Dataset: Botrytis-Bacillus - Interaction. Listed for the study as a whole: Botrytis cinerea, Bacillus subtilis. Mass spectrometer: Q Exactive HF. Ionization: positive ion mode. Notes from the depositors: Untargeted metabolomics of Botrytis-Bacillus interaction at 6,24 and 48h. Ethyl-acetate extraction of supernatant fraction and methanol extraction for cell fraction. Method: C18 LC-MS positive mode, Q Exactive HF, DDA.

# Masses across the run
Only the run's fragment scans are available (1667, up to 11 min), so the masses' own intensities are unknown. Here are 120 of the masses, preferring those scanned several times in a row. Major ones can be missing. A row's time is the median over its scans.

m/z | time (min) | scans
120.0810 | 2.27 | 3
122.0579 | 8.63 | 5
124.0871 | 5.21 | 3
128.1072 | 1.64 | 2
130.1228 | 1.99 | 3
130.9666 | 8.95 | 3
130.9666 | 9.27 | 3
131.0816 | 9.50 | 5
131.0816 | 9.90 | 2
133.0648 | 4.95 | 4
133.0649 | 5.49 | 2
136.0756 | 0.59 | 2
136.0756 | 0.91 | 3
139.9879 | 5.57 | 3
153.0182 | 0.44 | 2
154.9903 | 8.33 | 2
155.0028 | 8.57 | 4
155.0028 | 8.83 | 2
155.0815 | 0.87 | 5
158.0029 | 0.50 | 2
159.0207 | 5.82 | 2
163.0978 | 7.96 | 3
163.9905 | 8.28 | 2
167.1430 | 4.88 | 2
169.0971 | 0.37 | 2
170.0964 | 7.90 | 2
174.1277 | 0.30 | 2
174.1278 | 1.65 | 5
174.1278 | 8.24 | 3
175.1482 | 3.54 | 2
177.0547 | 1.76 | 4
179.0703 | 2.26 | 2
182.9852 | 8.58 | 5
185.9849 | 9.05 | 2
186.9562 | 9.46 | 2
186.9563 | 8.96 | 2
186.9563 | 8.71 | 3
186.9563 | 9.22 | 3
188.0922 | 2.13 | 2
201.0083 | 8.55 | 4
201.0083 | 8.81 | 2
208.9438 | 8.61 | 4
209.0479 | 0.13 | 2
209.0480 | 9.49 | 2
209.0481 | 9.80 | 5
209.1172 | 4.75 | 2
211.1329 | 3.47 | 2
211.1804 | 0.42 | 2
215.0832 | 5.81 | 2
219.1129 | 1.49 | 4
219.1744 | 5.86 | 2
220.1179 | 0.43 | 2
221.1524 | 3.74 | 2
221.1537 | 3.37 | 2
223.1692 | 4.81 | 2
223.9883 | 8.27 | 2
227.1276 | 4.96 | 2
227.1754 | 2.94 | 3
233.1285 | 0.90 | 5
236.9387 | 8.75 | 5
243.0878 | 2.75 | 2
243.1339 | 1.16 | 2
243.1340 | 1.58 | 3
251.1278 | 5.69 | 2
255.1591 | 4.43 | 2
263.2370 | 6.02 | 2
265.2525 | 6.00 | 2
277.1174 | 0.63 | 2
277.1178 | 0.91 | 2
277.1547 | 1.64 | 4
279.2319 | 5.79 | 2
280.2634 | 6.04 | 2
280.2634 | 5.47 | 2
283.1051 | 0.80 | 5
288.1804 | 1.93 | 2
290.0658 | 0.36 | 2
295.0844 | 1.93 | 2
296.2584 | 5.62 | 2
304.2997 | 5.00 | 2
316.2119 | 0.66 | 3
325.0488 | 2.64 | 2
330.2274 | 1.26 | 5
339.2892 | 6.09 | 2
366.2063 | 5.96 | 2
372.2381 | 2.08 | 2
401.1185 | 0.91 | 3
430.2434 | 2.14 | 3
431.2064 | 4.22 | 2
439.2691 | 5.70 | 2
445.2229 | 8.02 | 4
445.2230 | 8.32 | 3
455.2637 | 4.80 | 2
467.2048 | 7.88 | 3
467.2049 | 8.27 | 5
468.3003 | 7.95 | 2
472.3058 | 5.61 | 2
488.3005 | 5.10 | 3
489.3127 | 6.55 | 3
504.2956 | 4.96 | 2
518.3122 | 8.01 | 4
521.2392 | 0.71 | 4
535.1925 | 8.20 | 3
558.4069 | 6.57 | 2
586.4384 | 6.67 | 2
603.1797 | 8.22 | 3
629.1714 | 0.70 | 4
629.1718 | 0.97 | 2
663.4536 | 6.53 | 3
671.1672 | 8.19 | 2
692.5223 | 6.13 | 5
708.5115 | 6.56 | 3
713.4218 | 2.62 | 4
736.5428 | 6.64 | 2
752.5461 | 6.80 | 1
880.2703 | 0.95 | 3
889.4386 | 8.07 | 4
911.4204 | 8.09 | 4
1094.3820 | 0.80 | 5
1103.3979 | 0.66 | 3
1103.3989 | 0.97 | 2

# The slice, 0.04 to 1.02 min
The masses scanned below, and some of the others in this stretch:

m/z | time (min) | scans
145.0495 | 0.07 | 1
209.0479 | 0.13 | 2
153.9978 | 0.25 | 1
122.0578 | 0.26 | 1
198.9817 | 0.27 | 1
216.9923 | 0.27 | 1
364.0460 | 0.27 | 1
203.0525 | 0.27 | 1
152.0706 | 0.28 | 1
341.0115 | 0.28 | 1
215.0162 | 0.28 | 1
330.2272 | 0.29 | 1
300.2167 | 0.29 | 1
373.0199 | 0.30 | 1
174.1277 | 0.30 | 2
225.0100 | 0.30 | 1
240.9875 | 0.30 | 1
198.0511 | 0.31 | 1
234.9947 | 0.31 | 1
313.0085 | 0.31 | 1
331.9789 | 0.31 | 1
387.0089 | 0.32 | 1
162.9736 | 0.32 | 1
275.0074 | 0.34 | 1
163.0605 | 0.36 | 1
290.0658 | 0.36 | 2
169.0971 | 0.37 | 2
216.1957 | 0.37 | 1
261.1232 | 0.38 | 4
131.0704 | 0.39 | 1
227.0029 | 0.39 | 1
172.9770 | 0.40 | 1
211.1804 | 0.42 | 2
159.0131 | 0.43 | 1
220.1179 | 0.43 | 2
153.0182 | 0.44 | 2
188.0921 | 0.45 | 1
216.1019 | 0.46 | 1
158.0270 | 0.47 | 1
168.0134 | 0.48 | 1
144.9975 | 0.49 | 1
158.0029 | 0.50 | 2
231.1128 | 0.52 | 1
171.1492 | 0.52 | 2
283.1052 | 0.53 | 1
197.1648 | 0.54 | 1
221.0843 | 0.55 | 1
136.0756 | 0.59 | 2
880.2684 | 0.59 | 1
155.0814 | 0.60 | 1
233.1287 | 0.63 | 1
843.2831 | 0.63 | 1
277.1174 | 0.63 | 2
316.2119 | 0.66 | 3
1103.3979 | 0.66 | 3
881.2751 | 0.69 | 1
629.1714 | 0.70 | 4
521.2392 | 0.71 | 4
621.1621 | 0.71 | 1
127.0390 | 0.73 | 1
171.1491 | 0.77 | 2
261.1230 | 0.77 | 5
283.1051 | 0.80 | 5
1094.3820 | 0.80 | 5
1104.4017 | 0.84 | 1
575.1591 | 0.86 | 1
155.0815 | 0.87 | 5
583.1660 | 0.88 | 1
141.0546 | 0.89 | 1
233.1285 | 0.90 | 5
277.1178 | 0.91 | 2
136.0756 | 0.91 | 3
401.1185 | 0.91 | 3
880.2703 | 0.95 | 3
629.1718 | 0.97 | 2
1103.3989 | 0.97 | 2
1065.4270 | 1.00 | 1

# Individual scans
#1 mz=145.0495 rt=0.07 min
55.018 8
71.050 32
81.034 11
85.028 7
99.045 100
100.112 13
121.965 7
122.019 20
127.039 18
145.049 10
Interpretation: Composition C6H9O4+; not identified further. Possibly formed in the source. Confidence 1.00.
Peak assignments: m/z 55.018 C3H3O+ loss of C3H6O3; m/z 71.050 C4H7O+ loss of C2H2O3; m/z 81.034 C5H5O+ loss of CH2O2 + H2O; m/z 85.028 C4H5O2+ loss of C2H4O2; m/z 99.045 C5H7O2+ loss of CH2O2; m/z 127.039 C6H7O3+ loss of H2O; m/z 145.049 C6H9O4+ (precursor)

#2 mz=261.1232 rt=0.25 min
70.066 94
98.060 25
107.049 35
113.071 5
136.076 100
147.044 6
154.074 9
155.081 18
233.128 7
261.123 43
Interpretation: Putatively cyclo(tyrosyl-prolyl) (C14H16N2O3, [M+H]+): O=C1C(Cc2ccc(O)cc2)N=C(O)C2CCCN12.
Peak assignments: m/z 70.066 C4H8N+ pyrrolinium (proline/pyrrolidine immonium); m/z 98.060 C5H8NO+ loss of C9H9NO2; m/z 107.049 C7H7O+ hydroxybenzyl; m/z 113.071 C5H9N2O+ loss of C9H8O2; m/z 136.076 C8H10NO+ tyrosine immonium; m/z 147.044 C9H7O2+ loss of C5H10N2O; m/z 155.081 C7H11N2O2+ from *C1N=C(O)C2CCCN2C1=O; m/z 233.128 C13H17N2O2+ loss of CO; m/z 261.123 C14H17N2O3+ (precursor)

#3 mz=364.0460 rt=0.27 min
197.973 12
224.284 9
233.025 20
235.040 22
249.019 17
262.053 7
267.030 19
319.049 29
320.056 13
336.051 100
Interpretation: Neutral losses: CO to 336.051, CO2 to 320.056. Tentative formulas, best first: C13H16Cl2N3O5+, score 0.64. The first would be C13H15Cl2N3O5 as [M+H]+. If C13H16Cl2N3O5+: peaks explained: 336.051 C12H16Cl2N3O4+, 320.056 C12H16Cl2N3O3+, 267.030 C9H13Cl2N2O3+, 249.019 C9H11Cl2N2O2+, 235.040 C9H13Cl2N2O+, 233.025 C9H11Cl2N2O+, 197.973 C5H6Cl2NO3+. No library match.

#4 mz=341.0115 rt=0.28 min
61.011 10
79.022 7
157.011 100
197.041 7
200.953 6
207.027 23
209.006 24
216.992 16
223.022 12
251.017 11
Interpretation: Formula: undetermined. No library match.

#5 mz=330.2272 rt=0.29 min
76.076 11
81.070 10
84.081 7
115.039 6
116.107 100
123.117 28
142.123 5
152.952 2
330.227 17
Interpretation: Likely formula C17H31NO5 ([M+H]+, ion C17H32NO5+). Confidence 0.97. Class: Fatty Acyls.
Peak assignments: m/z 76.076 C3H10NO+; m/z 81.070 C6H9+; m/z 84.081 C5H10N+; m/z 115.039 C5H7O3+; m/z 116.107 C6H14NO+; m/z 123.117 C9H15+; m/z 142.123 C8H16NO+ loss of C9H16O4; m/z 330.227 C17H32NO5+ (precursor)
Chance of each structure for C17H31NO5 [M+H]+: COCCN1C(C)(C)CC(OC(=O)CCCC(=O)O)CC1(C)C (in silico) (0.09); COCCN1C(C)(C)CC(OC(=O)CCC(=O)OC)CC1(C)C (in silico) (0.06); other (0.85)

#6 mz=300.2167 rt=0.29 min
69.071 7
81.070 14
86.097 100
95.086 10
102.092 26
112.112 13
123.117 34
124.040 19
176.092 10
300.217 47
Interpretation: Ion formula probably C16H30NO4+. Confidence 0.78.
Peak assignments: m/z 69.071 C5H9+; m/z 81.070 C6H9+; m/z 86.097 C5H12N+; m/z 95.086 C7H11+; m/z 102.092 C5H12NO+ loss of C11H18O3; m/z 112.112 C7H14N+ loss of C9H16O4; m/z 123.117 C9H15+ loss of C7H15NO4; m/z 124.040 C6H6NO2+; m/z 176.092 C7H14NO4+ loss of C9H16; m/z 300.217 C16H30NO4+ (precursor)
Chance of each structure for C16H29NO4 [M+H]+: CC(=O)CCC(=O)OC1CC(C)(C)N(CCO)C(C)(C)C1 (0.04); CCN1C(C)(C)CC(OC(=O)CCCC(=O)O)CC1(C)C (in silico) (0.04); CCN1C(C)(C)CC(OC(=O)CCC(=O)OC)CC1(C)C (0.03); other (0.89)

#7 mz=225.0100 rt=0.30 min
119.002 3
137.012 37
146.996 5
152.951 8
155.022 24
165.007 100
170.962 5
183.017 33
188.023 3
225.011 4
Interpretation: Ion formula probably C7H10KN2O2S+. Confidence 0.85.
Peak assignments: m/z 137.012 C4H6KN2O+ loss of C3H4OS; m/z 146.996 C5H4KN2O+ loss of C2H6OS; m/z 152.951 C3H2KN2OS+ loss of C4H8O; m/z 155.022 C4H8KN2O2+ loss of C3H2S; m/z 165.007 C5H6KN2O2+ loss of C2H4S; m/z 170.962 C3H4KN2O2S+ loss of C4H6; m/z 225.011 C7H10KN2O2S+ (precursor)

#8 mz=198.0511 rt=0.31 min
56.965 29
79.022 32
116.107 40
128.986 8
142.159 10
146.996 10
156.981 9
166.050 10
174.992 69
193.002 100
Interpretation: Formula: undetermined. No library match.

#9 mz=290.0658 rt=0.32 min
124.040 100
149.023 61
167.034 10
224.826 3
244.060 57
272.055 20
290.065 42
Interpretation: Likely formula C14H11NO6 ([M+H]+, ion C14H12NO6+). Confidence 0.90.
Peak assignments: m/z 124.040 C6H6NO2+ loss of C8H6O4; m/z 149.023 C8H5O3+ loss of C6H7NO3; m/z 167.034 C8H7O4+ loss of C6H5NO2; m/z 244.060 C13H10NO4+ loss of CH2O2; m/z 272.055 C14H10NO5+ loss of H2O; m/z 290.065 C14H12NO6+ (precursor)

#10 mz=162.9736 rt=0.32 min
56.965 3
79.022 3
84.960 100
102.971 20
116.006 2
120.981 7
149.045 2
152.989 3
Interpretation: Reads as inorganic or metal-containing ion. Confidence 0.80.

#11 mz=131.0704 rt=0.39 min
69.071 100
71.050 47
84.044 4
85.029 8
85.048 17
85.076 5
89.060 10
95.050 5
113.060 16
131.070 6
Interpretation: Neutral formula C6H10O3 ([M+H]+); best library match Mevalolactone, SMILES OC1(C)CCOC(=O)C1.
Peak assignments: m/z 69.071 C5H9+ loss of CH2O3; m/z 71.050 C4H7O+ loss of C2H4O2; m/z 85.029 C4H5O2+ loss of C2H6O; m/z 89.060 C4H9O2+ loss of C2H2O; m/z 95.050 C6H7O+ loss of 2 H2O; m/z 113.060 C6H9O2+ loss of H2O; m/z 131.070 C6H11O3+ (precursor)

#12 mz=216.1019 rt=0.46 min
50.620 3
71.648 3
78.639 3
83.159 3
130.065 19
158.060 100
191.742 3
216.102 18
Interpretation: Likely formula C13H13NO2 ([M+H]+, ion C13H14NO2+). Confidence 0.98.
Peak assignments: m/z 130.065 C9H8N+ loss of C4H6O2; m/z 158.060 C10H8NO+ loss of C3H6O; m/z 216.102 C13H14NO2+ (precursor)

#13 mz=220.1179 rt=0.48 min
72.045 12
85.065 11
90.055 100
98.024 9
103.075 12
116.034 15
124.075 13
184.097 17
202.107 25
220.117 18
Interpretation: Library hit: pantothenic acid; C9H17NO5; [M+H]+; CC(C)(CO)C(O)C(=O)NCCC(=O)O.
Peak assignments: m/z 72.045 C3H6NO+ loss of C6H12O4; m/z 85.065 C5H9O+ loss of C4H9NO4; m/z 90.055 C3H8NO2+ loss of C6H10O3; m/z 98.024 C4H4NO2+; m/z 103.075 C5H11O2+ from *C(O)C(C)(C)CO; m/z 116.034 C4H6NO3+ from *C(=O)NCCC(=O)O; m/z 124.075 C7H10NO+; m/z 184.097 C9H14NO3+ loss of 2 H2O; m/z 202.107 C9H16NO4+ loss of H2O; m/z 220.117 C9H18NO5+ (precursor)

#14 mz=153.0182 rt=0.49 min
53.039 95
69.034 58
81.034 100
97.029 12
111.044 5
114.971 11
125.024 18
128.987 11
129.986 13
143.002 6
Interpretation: Composition C7H5O4+; not identified further. Confidence 0.99.
Peak assignments: m/z 53.039 C4H5+ loss of C3O4; m/z 69.034 C4H5O+ loss of C3O3; m/z 81.034 C5H5O+ loss of C2O3; m/z 97.029 C5H5O2+ loss of C2O2; m/z 125.024 C6H5O3+ loss of CO

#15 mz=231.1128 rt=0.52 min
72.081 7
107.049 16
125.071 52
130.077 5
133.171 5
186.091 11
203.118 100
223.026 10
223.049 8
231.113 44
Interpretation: Composition C13H15N2O2+; not identified further. Confidence 0.99.
Peak assignments: m/z 72.081 C4H10N+ loss of C9H5NO2; m/z 107.049 C7H7O+ loss of C6H8N2O; m/z 125.071 C6H9N2O+ loss of C7H6O; m/z 186.091 C12H12NO+ loss of CH3NO; m/z 203.118 C12H15N2O+ loss of CO; m/z 231.113 C13H15N2O2+ (precursor)

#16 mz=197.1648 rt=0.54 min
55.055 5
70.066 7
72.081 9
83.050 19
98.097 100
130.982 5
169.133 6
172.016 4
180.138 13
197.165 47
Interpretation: Likely formula C11H20N2O ([M+H]+, ion C11H21N2O+). Confidence 0.93.
Peak assignments: m/z 55.055 C4H7+ loss of C7H14N2O; m/z 70.066 C4H8N+ loss of C7H13NO; m/z 72.081 C4H10N+ loss of C7H11NO; m/z 83.050 C5H7O+ loss of C6H14N2; m/z 98.097 C6H12N+ loss of C5H9NO; m/z 169.133 C9H17N2O+ loss of C2H4; m/z 180.138 C11H18NO+ loss of NH3; m/z 197.165 C11H21N2O+ (precursor)
Chance of each structure for C11H20N2O [M+H]+: N-(azepan-4-yl)-1-methylcyclopropane-1-carboxamide, CC1(C(=O)NC2CCCNCC2)CC1 (0.10); other (0.90)

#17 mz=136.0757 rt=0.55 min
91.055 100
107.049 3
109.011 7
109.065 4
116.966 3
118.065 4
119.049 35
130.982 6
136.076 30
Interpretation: Composition C8H10NO+; not identified further. Possibly formed in the source. Confidence 1.00.
Peak assignments: m/z 91.055 C7H7+ loss of CH3NO; m/z 119.049 C8H7O+ loss of NH3; m/z 136.076 C8H10NO+ (precursor)

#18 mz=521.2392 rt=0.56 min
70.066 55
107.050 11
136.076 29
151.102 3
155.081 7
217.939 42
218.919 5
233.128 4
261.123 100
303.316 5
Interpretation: Composition C28H33N4O6+; not identified further. Confidence 1.00.
Peak assignments: m/z 70.066 C4H8N+; m/z 107.050 C7H7O+; m/z 136.076 C8H10NO+; m/z 155.081 C7H11N2O2+; m/z 233.128 C13H17N2O2+; m/z 261.123 C14H17N2O3+

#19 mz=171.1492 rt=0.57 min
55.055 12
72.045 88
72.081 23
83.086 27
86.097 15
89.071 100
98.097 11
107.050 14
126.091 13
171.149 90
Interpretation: Likely formula C9H18N2O ([M+H]+, ion C9H19N2O+). Confidence 0.92.
Peak assignments: m/z 55.055 C4H7+ loss of C5H12N2O; m/z 72.045 C3H6NO+ loss of C6H13N; m/z 72.081 C4H10N+ loss of C5H9NO; m/z 83.086 C6H11+ loss of C3H8N2O; m/z 86.097 C5H12N+ loss of C4H7NO; m/z 89.071 C3H9N2O+ loss of C6H10; m/z 98.097 C6H12N+ loss of C3H7NO; m/z 126.091 C7H12NO+ loss of C2H7N; m/z 171.149 C9H19N2O+ (precursor)
Chance of each structure for C9H18N2O [M+H]+: 3-Cyclohexyl-1,1-dimethylurea, CN(C)C(=O)NC1CCCCC1 (0.37); other (0.63)

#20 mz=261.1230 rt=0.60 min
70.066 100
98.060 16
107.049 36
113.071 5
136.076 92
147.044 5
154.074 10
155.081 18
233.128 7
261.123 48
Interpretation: cyclo(tyrosyl-prolyl), C14H16N2O3, [M+H]+, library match (level 2). SMILES c1cc(O)ccc1CC1N=C(O)C2CCCN2C1=O.
Peak assignments: m/z 70.066 C4H8N+ pyrrolinium (proline/pyrrolidine immonium); m/z 98.060 C5H8NO+ loss of C9H9NO2; m/z 107.049 C7H7O+ hydroxybenzyl; m/z 113.071 C5H9N2O+ loss of C9H8O2; m/z 136.076 C8H10NO+ tyrosine immonium; m/z 147.044 C9H7O2+ loss of C5H10N2O; m/z 154.074 C7H10N2O2+•; m/z 155.081 C7H11N2O2+ from *C1N=C(O)C2CCCN2C1=O; m/z 233.128 C13H17N2O2+ loss of CO; m/z 261.123 C14H17N2O3+ (precursor)

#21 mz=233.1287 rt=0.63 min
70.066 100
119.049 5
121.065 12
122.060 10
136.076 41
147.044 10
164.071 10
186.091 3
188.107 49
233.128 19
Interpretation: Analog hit: tyrosyl-proline | NC(Cc1ccc(O)cc1)C(=O)N1CCCC1C(=O)O | [M+H]+ | delta -46.0055 | -CH2O2. (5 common, 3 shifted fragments) That gives C13H16N2O2 ([M+H]+). The link is tentative.
Peak assignments: m/z 70.066 C4H8N+ loss of C9H9NO2; m/z 119.049 C8H7O+ loss of C5H10N2O; m/z 121.065 C8H9O+ loss of C5H8N2O; m/z 136.076 C8H10NO+ loss of C5H7NO; m/z 147.044 C9H7O2+ loss of C4H10N2; m/z 188.107 C12H14NO+ loss of CH3NO; m/z 233.128 C13H17N2O2+ (precursor)

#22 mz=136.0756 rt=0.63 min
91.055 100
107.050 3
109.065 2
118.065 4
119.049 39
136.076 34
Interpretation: Composition C8H10NO+; not identified further. Confidence 1.00.
Peak assignments: m/z 91.055 C7H7+ loss of CH3NO; m/z 118.065 C8H8N+ loss of H2O; m/z 119.049 C8H7O+ loss of NH3; m/z 136.076 C8H10NO+ (precursor)

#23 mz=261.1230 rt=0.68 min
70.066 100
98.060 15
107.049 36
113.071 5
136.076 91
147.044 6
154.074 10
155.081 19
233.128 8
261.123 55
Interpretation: Putatively cyclo(tyrosyl-prolyl) (C14H16N2O3, [M+H]+): O=C1C(Cc2ccc(O)cc2)N=C(O)C2CCCN12.
Peak assignments: m/z 70.066 C4H8N+ pyrrolinium (proline/pyrrolidine immonium); m/z 98.060 C5H8NO+ loss of C9H9NO2; m/z 107.049 C7H7O+ hydroxybenzyl; m/z 113.071 C5H9N2O+ loss of C9H8O2; m/z 136.076 C8H10NO+ tyrosine immonium; m/z 147.044 C9H7O2+ loss of C5H10N2O; m/z 155.081 C7H11N2O2+ from *C1N=C(O)C2CCCN2C1=O; m/z 233.128 C13H17N2O2+ loss of CO; m/z 261.123 C14H17N2O3+ (precursor)

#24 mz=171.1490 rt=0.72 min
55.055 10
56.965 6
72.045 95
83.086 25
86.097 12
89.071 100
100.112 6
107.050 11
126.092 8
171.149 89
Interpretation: Likely formula C9H18N2O ([M+H]+, ion C9H19N2O+). Confidence 0.93.
Peak assignments: m/z 55.055 C4H7+ loss of C5H12N2O; m/z 72.045 C3H6NO+ loss of C6H13N; m/z 83.086 C6H11+ loss of C3H8N2O; m/z 86.097 C5H12N+ loss of C4H7NO; m/z 89.071 C3H9N2O+ loss of C6H10; m/z 100.112 C6H14N+ loss of C3H5NO; m/z 126.092 C7H12NO+ loss of C2H7N; m/z 171.149 C9H19N2O+ (precursor)
Chance of each structure for C9H18N2O [M+H]+: 3-Cyclohexyl-1,1-dimethylurea, CN(C)C(=O)NC1CCCCC1 (0.37); other (0.63)

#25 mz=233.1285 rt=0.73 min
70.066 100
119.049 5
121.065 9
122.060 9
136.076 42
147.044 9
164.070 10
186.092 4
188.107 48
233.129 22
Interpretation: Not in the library, but it fragments like tyrosyl-proline (NC(Cc1ccc(O)cc1)C(=O)N1CCCC1C(=O)O) offset by -46.0055 = -CH2O2. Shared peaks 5, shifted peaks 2. Formula C13H16N2O2, [M+H]+. The formula is firmer than the structure.
Peak assignments: m/z 70.066 C4H8N+ loss of C9H9NO2; m/z 119.049 C8H7O+ loss of C5H10N2O; m/z 121.065 C8H9O+ loss of C5H8N2O; m/z 136.076 C8H10NO+ loss of C5H7NO; m/z 147.044 C9H7O2+ loss of C4H10N2; m/z 188.107 C12H14NO+ loss of CH3NO; m/z 233.129 C13H17N2O2+ (precursor)

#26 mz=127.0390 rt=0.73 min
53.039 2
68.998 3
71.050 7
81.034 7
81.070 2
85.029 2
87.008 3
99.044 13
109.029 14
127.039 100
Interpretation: Composition C6H7O3+; not identified further. Confidence 1.00.
Peak assignments: m/z 53.039 C4H5+ loss of C2H2O3; m/z 68.998 C3HO2+ loss of C3H6O; m/z 71.050 C4H7O+ loss of C2O2; m/z 81.034 C5H5O+ loss of CH2O2; m/z 85.029 C4H5O2+ loss of C2H2O; m/z 87.008 C3H3O3+ loss of C3H4; m/z 99.044 C5H7O2+ loss of CO; m/z 109.029 C6H5O2+ loss of H2O; m/z 127.039 C6H7O3+ (precursor)

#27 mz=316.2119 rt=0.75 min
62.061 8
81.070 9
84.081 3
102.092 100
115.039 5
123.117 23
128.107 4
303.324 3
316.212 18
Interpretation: Likely formula C16H29NO5 ([M+H]+, ion C16H30NO5+). Confidence 0.90.
Peak assignments: m/z 62.061 C2H8NO+; m/z 81.070 C6H9+; m/z 102.092 C5H12NO+; m/z 115.039 C5H7O3+; m/z 123.117 C9H15+ loss of C7H15NO5; m/z 128.107 C7H14NO+ loss of C9H16O4; m/z 316.212 C16H30NO5+ (precursor)
Chance of each structure for C16H29NO5 [M+H]+: COC(=O)CCC(=O)OCCN1C(C)(C)CC(O)CC1(C)C (0.11); CC1(C)CC(OC(=O)CCCC(=O)O)CC(C)(C)N1CCO (in silico) (0.03); COC(=O)CCC(=O)OC1CC(C)(C)N(CCO)C(C)(C)C1 (in silico) (0.03); other (0.83)

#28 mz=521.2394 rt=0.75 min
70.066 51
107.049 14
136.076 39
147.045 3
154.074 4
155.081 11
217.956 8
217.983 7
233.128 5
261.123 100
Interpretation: Composition C28H33N4O6+; not identified further. Confidence 1.00.
Peak assignments: m/z 70.066 C4H8N+; m/z 107.049 C7H7O+; m/z 136.076 C8H10NO+; m/z 155.081 C7H11N2O2+; m/z 233.128 C13H17N2O2+; m/z 261.123 C14H17N2O3+

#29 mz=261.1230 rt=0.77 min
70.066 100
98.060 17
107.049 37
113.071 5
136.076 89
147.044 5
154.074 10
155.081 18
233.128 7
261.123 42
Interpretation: Neutral formula C14H16N2O3 ([M+H]+); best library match cyclo(tyrosyl-prolyl), SMILES O=C1C(Cc2ccc(O)cc2)N=C(O)C2CCCN12.
Peak assignments: m/z 70.066 C4H8N+ pyrrolinium (proline/pyrrolidine immonium); m/z 98.060 C5H8NO+ loss of C9H9NO2; m/z 107.049 C7H7O+ hydroxybenzyl; m/z 113.071 C5H9N2O+ loss of C9H8O2; m/z 136.076 C8H10NO+ tyrosine immonium; m/z 147.044 C9H7O2+ loss of C5H10N2O; m/z 154.074 C7H10N2O2+•; m/z 155.081 C7H11N2O2+ from *C1N=C(O)C2CCCN2C1=O; m/z 233.128 C13H17N2O2+ loss of CO; m/z 261.123 C14H17N2O3+ (precursor)

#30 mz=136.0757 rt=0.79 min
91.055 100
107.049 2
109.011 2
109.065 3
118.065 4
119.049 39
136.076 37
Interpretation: Composition C8H10NO+; not identified further. Confidence 1.00.
Peak assignments: m/z 91.055 C7H7+ loss of CH3NO; m/z 118.065 C8H8N+ loss of H2O; m/z 119.049 C8H7O+ loss of NH3; m/z 136.076 C8H10NO+ (precursor)

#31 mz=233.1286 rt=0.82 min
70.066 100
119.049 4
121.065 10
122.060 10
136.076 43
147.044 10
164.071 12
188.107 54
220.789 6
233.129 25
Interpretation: Composition C13H17N2O2+; not identified further. Confidence 1.00.
Peak assignments: m/z 70.066 C4H8N+ loss of C9H9NO2; m/z 121.065 C8H9O+ loss of C5H8N2O; m/z 122.060 C7H8NO+ loss of C6H9NO; m/z 136.076 C8H10NO+ loss of C5H7NO; m/z 147.044 C9H7O2+ loss of C4H10N2; m/z 164.071 C9H10NO2+ loss of C4H7N; m/z 188.107 C12H14NO+ loss of CH3NO; m/z 233.129 C13H17N2O2+ (precursor)

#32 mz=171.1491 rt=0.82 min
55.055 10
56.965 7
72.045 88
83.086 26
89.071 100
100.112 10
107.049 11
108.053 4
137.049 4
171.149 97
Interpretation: Likely formula C9H18N2O ([M+H]+, ion C9H19N2O+). Confidence 0.92.
Peak assignments: m/z 55.055 C4H7+ loss of C5H12N2O; m/z 72.045 C3H6NO+ loss of C6H13N; m/z 83.086 C6H11+ loss of C3H8N2O; m/z 89.071 C3H9N2O+ loss of C6H10; m/z 100.112 C6H14N+ loss of C3H5NO; m/z 171.149 C9H19N2O+ (precursor)
Chance of each structure for C9H18N2O [M+H]+: 3-Cyclohexyl-1,1-dimethylurea, CN(C)C(=O)NC1CCCCC1 (0.37); other (0.63)

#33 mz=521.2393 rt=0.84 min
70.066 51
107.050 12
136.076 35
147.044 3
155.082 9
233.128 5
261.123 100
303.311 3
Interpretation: Composition C28H33N4O6+; not identified further. Confidence 1.00.
Peak assignments: m/z 70.066 C4H8N+; m/z 107.050 C7H7O+; m/z 136.076 C8H10NO+; m/z 155.082 C7H11N2O2+; m/z 261.123 C14H17N2O3+

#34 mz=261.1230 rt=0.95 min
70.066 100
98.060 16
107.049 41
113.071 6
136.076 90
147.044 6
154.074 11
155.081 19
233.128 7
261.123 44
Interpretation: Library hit: cyclo(tyrosyl-prolyl); C14H16N2O3; [M+H]+; O=C1C(Cc2ccc(O)cc2)N=C(O)C2CCCN12.
Peak assignments: m/z 70.066 C4H8N+ pyrrolinium (proline/pyrrolidine immonium); m/z 98.060 C5H8NO+ loss of C9H9NO2; m/z 107.049 C7H7O+ hydroxybenzyl; m/z 113.071 C5H9N2O+ loss of C9H8O2; m/z 136.076 C8H10NO+ tyrosine immonium; m/z 147.044 C9H7O2+ loss of C5H10N2O; m/z 154.074 C7H10N2O2+•; m/z 155.081 C7H11N2O2+ from *C1N=C(O)C2CCCN2C1=O; m/z 233.128 C13H17N2O2+ loss of CO; m/z 261.123 C14H17N2O3+ (precursor)

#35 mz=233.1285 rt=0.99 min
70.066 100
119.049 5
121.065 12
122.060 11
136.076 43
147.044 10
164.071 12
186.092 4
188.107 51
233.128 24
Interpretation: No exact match. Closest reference: tyrosyl-proline, NC(Cc1ccc(O)cc1)C(=O)N1CCCC1C(=O)O ([M+H]+ 279.1339), shifted by -46.0055 (-CH2O2). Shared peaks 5, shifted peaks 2. So [M+H]+ of C13H16N2O2. Treat the relationship as a lead only.
Peak assignments: m/z 70.066 C4H8N+ loss of C9H9NO2; m/z 119.049 C8H7O+ loss of C5H10N2O; m/z 121.065 C8H9O+ loss of C5H8N2O; m/z 136.076 C8H10NO+ loss of C5H7NO; m/z 147.044 C9H7O2+ loss of C4H10N2; m/z 188.107 C12H14NO+ loss of CH3NO; m/z 233.128 C13H17N2O2+ (precursor)

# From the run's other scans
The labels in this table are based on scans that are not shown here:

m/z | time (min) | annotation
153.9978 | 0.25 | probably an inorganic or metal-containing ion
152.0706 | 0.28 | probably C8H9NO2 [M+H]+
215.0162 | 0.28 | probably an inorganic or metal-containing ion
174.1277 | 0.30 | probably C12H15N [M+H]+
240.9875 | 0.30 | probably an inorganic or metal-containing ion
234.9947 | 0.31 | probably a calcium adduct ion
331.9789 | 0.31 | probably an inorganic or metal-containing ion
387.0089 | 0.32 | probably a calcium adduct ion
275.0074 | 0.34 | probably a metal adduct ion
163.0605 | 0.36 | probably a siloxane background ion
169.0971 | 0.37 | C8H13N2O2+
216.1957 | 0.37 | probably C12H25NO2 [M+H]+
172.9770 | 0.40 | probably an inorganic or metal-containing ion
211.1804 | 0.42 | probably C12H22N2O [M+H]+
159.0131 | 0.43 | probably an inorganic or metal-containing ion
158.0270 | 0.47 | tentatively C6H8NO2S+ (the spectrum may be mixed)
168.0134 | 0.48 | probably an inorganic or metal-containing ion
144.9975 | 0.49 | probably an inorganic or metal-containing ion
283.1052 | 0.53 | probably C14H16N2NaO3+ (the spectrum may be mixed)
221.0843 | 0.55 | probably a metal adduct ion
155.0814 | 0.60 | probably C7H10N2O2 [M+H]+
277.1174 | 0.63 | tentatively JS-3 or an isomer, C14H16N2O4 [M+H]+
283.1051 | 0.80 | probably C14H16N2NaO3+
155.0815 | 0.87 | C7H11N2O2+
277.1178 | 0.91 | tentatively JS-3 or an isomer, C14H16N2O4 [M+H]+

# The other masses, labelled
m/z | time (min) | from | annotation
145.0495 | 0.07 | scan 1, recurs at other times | C6H9O4+ (perhaps background, or a peak's tail)
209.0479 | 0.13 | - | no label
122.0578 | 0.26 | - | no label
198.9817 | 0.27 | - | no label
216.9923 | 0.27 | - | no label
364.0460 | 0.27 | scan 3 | no label
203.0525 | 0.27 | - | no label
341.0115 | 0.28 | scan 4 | no label
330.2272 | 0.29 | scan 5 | probably C17H31NO5 [M+H]+
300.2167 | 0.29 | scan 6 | tentatively C16H30NO4+
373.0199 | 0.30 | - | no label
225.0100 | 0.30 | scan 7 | tentatively C7H10KN2O2S+
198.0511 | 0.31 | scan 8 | no label
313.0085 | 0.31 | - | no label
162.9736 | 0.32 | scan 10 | probably an inorganic or metal-containing ion
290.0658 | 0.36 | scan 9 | probably C14H11NO6 [M+H]+
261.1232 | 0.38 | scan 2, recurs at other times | putatively cyclo(tyrosyl-prolyl), C14H16N2O3 [M+H]+ (perhaps background, or a peak's tail)
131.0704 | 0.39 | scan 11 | putatively Mevalolactone, C6H10O3 [M+H]+
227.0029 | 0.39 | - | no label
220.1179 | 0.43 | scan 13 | putatively pantothenic acid, C9H17NO5 [M+H]+
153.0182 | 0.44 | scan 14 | C7H5O4+
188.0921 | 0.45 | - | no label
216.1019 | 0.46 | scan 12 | probably C13H13NO2 [M+H]+
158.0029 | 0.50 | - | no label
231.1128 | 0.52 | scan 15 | C13H15N2O2+
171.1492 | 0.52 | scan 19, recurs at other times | probably C9H18N2O [M+H]+ (perhaps background, or a peak's tail)
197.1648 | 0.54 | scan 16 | probably C11H20N2O [M+H]+
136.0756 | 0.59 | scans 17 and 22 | C8H10NO+
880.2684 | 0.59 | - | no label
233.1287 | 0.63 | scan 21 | probably C13H16N2O2 [M+H]+
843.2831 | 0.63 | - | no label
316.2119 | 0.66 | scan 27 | probably C16H29NO5 [M+H]+
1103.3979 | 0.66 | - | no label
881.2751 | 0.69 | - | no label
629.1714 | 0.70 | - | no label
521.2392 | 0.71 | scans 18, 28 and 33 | C28H33N4O6+
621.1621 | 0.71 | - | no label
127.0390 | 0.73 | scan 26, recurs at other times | C6H7O3+ (perhaps background, or a peak's tail)
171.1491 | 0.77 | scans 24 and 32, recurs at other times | probably C9H18N2O [M+H]+ (perhaps background, or a peak's tail)
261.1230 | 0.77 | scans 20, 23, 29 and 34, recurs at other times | putatively cyclo(tyrosyl-prolyl), C14H16N2O3 [M+H]+ (perhaps background, or a peak's tail)
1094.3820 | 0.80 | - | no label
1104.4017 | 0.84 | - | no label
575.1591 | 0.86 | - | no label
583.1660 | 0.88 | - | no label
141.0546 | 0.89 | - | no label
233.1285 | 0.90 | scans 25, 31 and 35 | probably C13H16N2O2 [M+H]+
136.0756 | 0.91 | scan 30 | C8H10NO+
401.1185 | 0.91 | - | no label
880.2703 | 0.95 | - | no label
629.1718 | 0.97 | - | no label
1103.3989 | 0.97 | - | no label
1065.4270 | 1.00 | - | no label